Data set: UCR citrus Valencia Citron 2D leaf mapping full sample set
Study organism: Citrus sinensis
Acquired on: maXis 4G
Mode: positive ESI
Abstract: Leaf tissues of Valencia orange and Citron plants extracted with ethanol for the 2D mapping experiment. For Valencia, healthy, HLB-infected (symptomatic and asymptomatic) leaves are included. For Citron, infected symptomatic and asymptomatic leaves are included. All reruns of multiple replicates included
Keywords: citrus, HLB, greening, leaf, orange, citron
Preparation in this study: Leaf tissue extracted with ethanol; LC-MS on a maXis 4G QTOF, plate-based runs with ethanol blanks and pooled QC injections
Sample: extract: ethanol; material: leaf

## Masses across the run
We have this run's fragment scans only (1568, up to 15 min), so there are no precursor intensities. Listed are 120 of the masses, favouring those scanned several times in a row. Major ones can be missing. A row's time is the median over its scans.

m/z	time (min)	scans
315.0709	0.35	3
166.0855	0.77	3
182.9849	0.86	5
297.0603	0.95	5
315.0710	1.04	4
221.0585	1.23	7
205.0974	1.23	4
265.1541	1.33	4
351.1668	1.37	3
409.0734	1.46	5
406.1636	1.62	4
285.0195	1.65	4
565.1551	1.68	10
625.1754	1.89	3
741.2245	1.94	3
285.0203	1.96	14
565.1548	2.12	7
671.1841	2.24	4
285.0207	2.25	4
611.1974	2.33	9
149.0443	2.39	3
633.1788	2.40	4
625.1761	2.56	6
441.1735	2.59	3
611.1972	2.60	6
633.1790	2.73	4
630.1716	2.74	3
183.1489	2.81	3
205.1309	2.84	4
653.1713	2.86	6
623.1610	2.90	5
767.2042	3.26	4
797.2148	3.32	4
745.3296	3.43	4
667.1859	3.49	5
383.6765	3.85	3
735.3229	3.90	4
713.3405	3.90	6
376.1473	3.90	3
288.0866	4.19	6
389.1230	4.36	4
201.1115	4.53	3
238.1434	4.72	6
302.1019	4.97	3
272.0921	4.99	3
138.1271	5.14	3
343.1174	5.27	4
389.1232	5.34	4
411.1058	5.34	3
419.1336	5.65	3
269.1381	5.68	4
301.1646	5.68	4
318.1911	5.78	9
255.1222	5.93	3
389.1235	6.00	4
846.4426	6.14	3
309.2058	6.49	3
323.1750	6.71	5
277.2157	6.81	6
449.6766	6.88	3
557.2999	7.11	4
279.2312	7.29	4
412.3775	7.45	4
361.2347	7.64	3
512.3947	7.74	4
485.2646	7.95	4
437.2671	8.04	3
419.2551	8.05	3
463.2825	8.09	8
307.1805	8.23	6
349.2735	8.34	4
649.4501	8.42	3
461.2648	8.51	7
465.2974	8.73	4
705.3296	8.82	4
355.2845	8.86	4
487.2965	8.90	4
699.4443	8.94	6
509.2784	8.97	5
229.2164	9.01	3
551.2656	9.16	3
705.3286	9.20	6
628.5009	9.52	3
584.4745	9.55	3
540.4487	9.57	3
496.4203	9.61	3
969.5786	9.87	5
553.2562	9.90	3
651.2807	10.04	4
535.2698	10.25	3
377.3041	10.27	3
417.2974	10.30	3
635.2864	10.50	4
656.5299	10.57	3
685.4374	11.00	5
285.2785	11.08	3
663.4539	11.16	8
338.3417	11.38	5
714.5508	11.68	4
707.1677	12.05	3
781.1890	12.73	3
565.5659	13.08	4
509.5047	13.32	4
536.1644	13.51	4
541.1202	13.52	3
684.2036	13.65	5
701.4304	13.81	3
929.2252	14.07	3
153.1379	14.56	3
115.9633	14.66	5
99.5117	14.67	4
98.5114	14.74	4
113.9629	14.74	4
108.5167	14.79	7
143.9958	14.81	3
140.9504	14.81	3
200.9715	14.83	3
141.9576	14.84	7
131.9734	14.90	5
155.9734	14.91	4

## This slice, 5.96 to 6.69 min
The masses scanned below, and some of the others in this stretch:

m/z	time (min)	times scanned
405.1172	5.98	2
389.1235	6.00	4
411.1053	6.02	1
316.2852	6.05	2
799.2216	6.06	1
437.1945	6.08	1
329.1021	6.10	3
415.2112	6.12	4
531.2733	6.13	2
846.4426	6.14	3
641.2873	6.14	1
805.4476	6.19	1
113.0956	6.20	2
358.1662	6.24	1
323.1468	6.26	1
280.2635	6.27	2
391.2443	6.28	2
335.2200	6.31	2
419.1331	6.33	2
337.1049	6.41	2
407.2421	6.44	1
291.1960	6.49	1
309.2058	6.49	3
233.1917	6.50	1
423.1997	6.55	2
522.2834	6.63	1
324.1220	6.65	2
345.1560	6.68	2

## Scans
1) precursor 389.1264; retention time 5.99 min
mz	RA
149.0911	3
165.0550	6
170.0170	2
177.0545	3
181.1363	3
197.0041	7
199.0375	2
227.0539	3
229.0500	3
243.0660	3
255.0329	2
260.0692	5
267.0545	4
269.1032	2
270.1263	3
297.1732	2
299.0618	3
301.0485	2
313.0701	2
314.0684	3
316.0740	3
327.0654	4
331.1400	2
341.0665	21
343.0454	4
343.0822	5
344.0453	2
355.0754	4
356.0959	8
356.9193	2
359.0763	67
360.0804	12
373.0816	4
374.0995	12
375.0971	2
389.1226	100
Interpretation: Tentative: 5-Demethylnobiletin (C20H20O8, [M+H]+), COc1ccc(-c2cc(=O)c3c(O)c(OC)c(OC)c(OC)c3o2)cc1OC, or a close isomer. (Flavonoids).
Fragment ions: 389.1226: precursor | 359.0763: C18H15O8+ (loss of C2H6) | 343.0822: C18H15O7+ (loss of C2H6O) | 341.0665: C18H13O7+ | 313.0701: C17H13O6+ (loss of C3H8O2) | 227.0539: C10H11O6+ | 165.0550: C9H9O3+

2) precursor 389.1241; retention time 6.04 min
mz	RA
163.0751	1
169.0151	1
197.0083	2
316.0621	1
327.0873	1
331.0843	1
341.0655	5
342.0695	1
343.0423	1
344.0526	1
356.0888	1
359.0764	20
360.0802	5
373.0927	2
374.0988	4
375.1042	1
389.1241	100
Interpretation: C20H20O8, seen as [M+H]+. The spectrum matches 5-Demethylnobiletin, COc1ccc(-c2cc(=O)c3c(O)c(OC)c(OC)c(OC)c3o2)cc1OC (MSI level 2). Compound class: Phenylpropanoids and polyketides > Flavonoids.
Fragment ions: 389.1241: precursor | 373.0927: C19H17O8+ (loss of CH4) | 359.0764: C18H15O8+ (loss of C2H6) | 341.0655: C18H13O7+ | 327.0873: C18H15O6+ (loss of C2H6O2) | 197.0083: C8H5O6+ | 163.0751: C10H11O2+

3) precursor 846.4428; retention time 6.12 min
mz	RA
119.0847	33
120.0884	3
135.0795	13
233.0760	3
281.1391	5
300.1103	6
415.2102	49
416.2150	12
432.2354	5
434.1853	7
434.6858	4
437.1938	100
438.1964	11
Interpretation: [2M+NH4]+ of C24H30O6; a weak lead is Dimethyldibenzylidene sorbitol, Cc1ccc(C2OC3COC(c4ccc(C)c(C)c4)OC3C(C(O)CO)O2)cc1C or something close to it. This ion alone may not settle the call.
Fragment ions: 437.1938: C26H29O6+ | 432.2354: C24H34NO6+ | 415.2102: C24H31O6+ | 281.1391: C15H21O5+ | 135.0795: C9H11O+ | 119.0847: C9H11+

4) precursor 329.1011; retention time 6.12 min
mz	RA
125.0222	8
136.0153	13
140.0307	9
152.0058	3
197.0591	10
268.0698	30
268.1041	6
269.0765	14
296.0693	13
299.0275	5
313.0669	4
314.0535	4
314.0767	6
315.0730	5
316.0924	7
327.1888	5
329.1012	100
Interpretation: Likely formula C18H16O6 ([M+H]+, ion C18H17O6+).

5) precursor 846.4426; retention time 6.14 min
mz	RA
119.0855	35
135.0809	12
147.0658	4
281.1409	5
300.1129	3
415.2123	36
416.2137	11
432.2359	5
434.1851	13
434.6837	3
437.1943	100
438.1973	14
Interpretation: [2M+NH4]+ of C24H30O6; a weak lead is Dimethyldibenzylidene sorbitol, Cc1ccc(C2OC3COC(c4ccc(C)c(C)c4)OC3C(C(O)CO)O2)cc1C or something close to it. This ion alone may not settle the call.
Fragment ions: 437.1943: C26H29O6+ | 432.2359: C24H34NO6+ | 415.2123: C24H31O6+ | 135.0809: C9H11O+ | 119.0855: C9H11+

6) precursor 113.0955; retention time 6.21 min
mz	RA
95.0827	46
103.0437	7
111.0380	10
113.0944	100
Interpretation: Likely formula C7H12O ([M+H]+, ion C7H13O+).

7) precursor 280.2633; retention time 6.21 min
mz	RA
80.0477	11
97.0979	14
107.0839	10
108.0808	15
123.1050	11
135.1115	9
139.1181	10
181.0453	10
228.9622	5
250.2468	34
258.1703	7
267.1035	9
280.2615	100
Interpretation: Composition C18H34NO+; not identified further. This scan alone may not settle the call.

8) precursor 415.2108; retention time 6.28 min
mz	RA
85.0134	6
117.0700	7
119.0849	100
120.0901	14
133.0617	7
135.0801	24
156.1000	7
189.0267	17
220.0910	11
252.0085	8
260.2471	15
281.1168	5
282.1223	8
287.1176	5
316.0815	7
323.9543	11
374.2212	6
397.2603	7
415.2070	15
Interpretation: Appears at about the same time as scan 3, and together they fit one molecule, C24H30O6, as [2M+NH4]+ there and [M+H]+ here. So this ion is probably C24H31O6+.
Fragment ions: 415.2070: precursor | 281.1168: C18H17O3+ | 135.0801: C9H11O+ | 119.0849: C9H11+ | 117.0700: C9H9+

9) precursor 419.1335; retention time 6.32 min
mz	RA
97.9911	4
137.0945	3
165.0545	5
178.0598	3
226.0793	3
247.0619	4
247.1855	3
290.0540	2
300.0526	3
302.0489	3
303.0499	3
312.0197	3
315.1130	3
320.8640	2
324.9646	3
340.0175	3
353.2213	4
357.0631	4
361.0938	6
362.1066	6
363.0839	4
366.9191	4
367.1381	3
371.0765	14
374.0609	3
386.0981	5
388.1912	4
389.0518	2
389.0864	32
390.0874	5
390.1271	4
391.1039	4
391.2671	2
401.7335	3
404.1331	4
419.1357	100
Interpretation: Likely formula C21H22O9 ([M+H]+, ion C21H23O9+). Class: Flavonoids.
Fragment ions: 419.1357: precursor | 391.1039: C19H19O9+ (loss of C2H4) | 389.0864: C19H17O9+ (loss of C2H6) | 371.0765: C19H15O8+ | 361.0938: C18H17O8+ (loss of C3H6O) | 303.0499: C15H11O7+ | 165.0545: C9H9O3+ | 137.0945: C9H13O+
Chance of each structure for C21H22O9 [M+H]+: Natsudaidain, COc1ccc(-c2oc3c(OC)c(OC)c(OC)c(OC)c3c(=O)c2O)cc1OC 25% | Gardenin A, COc1cc(-c2cc(=O)c3c(O)c(OC)c(OC)c(OC)c3o2)cc(OC)c1OC 8% | COc1ccc(-c2oc3c(OC)c(OC)c(OC)c(O)c3c(=O)c2OC)cc1OC 7% | other 60%

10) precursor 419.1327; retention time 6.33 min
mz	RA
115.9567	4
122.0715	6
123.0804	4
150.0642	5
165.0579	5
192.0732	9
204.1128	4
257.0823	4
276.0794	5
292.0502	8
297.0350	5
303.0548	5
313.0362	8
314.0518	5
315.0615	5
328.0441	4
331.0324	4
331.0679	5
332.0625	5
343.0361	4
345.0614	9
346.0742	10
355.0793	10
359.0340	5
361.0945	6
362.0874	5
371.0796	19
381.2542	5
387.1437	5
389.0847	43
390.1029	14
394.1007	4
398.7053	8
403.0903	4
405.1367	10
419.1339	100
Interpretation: Composition C21H23O9+; not identified further. This scan alone may not settle the call.

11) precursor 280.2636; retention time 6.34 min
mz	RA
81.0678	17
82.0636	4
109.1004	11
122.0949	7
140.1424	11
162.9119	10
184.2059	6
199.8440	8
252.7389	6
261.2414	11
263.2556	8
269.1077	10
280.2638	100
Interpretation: Best ion formula, uncertain: C18H34NO+.

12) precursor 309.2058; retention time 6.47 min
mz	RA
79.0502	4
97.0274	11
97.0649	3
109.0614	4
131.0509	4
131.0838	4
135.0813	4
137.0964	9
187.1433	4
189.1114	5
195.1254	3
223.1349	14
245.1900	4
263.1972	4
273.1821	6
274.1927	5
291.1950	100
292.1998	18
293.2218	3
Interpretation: Likely formula C18H28O4 ([M+H]+, ion C18H29O4+).
Fragment ions: 291.1950: C18H27O3+ (loss of H2O) | 273.1821: C18H25O2+ (loss of 2 H2O) | 189.1114: C9H17O4+ | 137.0964: C9H13O+ | 97.0274: C5H5O2+

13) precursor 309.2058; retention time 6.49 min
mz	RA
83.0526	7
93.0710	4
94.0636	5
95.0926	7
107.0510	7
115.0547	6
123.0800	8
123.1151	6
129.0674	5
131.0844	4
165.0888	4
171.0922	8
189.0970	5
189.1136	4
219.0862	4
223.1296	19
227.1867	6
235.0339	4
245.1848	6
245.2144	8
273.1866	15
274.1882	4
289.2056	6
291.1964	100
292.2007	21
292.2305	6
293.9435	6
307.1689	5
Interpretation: Likely formula C18H28O4 ([M+H]+, ion C18H29O4+).
Fragment ions: 291.1964: C18H27O3+ (loss of H2O) | 123.1151: C9H15+ | 123.0800: C8H11O+ | 115.0547: C9H7+ | 93.0710: C7H9+

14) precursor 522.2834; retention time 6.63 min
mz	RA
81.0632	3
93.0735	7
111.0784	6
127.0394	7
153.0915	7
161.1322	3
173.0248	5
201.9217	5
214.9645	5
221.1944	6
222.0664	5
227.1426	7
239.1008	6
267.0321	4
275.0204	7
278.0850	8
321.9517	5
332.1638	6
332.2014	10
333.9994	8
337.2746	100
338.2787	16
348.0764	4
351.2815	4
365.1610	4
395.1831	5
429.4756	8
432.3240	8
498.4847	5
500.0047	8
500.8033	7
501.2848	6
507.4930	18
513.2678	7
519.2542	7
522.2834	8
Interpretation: Best ion formula, uncertain: C24H45NO9P+. Class: Glycerophospholipids.
Fragment ions: 522.2834: precursor | 395.1831: C17H32O8P+ | 337.2746: C21H37O3+ | 332.1638: C15H27NO5P+ | 227.1426: C16H19O+ | 153.0915: C9H13O2+ | 127.0394: C6H7O3+

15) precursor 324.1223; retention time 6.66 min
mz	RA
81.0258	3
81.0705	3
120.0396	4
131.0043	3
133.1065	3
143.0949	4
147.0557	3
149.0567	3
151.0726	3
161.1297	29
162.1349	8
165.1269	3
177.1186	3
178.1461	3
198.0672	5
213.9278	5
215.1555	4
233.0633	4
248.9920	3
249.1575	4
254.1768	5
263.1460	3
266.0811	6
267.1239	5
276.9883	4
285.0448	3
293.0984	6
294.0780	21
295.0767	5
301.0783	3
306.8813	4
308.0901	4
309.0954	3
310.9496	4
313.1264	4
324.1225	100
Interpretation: Best ion formula, uncertain: C19H18NO4+.

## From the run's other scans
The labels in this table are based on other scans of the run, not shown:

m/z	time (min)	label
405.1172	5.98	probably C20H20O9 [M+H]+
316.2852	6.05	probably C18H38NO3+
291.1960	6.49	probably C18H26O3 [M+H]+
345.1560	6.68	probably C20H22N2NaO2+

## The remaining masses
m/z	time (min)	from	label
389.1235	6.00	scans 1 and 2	putatively 5-Demethylnobiletin, C20H20O8 [M+H]+
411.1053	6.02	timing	probably [M+Na]+ of the molecule that gives 389.1235 (putatively 5-Demethylnobiletin)
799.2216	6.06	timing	probably [2M+Na]+ of the molecule that gives 389.1235 (putatively 5-Demethylnobiletin)
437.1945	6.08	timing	probably [M+Na]+ of the molecule that gives 846.4426 (tentatively Dimethyldibenzylidene sorbitol or an isomer)
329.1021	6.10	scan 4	probably C18H16O6 [M+H]+
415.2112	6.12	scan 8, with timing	probably [M+H]+ of the molecule that gives 846.4426 (tentatively Dimethyldibenzylidene sorbitol or an isomer)
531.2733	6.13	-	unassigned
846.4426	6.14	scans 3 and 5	tentatively Dimethyldibenzylidene sorbitol or an isomer, C24H30O6 [2M+NH4]+
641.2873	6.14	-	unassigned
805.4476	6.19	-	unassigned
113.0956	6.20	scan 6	probably C7H12O [M+H]+
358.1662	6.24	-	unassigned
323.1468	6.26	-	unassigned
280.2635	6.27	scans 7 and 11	probably C18H34NO+
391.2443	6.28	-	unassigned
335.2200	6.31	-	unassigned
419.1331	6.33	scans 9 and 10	probably C21H22O9 [M+H]+
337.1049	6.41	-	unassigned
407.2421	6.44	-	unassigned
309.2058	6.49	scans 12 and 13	probably C18H28O4 [M+H]+
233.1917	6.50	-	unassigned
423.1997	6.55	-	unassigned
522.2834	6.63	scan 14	tentatively C24H45NO9P+
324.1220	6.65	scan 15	tentatively C19H18NO4+

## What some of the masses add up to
- At 6.00 min, 3 masses probably come from one molecule, putatively 5-Demethylnobiletin (C20H20O8): 389.1235 [M+H]+, 411.1053 [M+Na]+ and 799.2216 [2M+Na]+.
- At 6.14 min, 3 masses probably come from one molecule, tentatively Dimethyldibenzylidene sorbitol or an isomer (C24H30O6): 846.4426 [2M+NH4]+, 415.2112 [M+H]+ and 437.1945 [M+Na]+.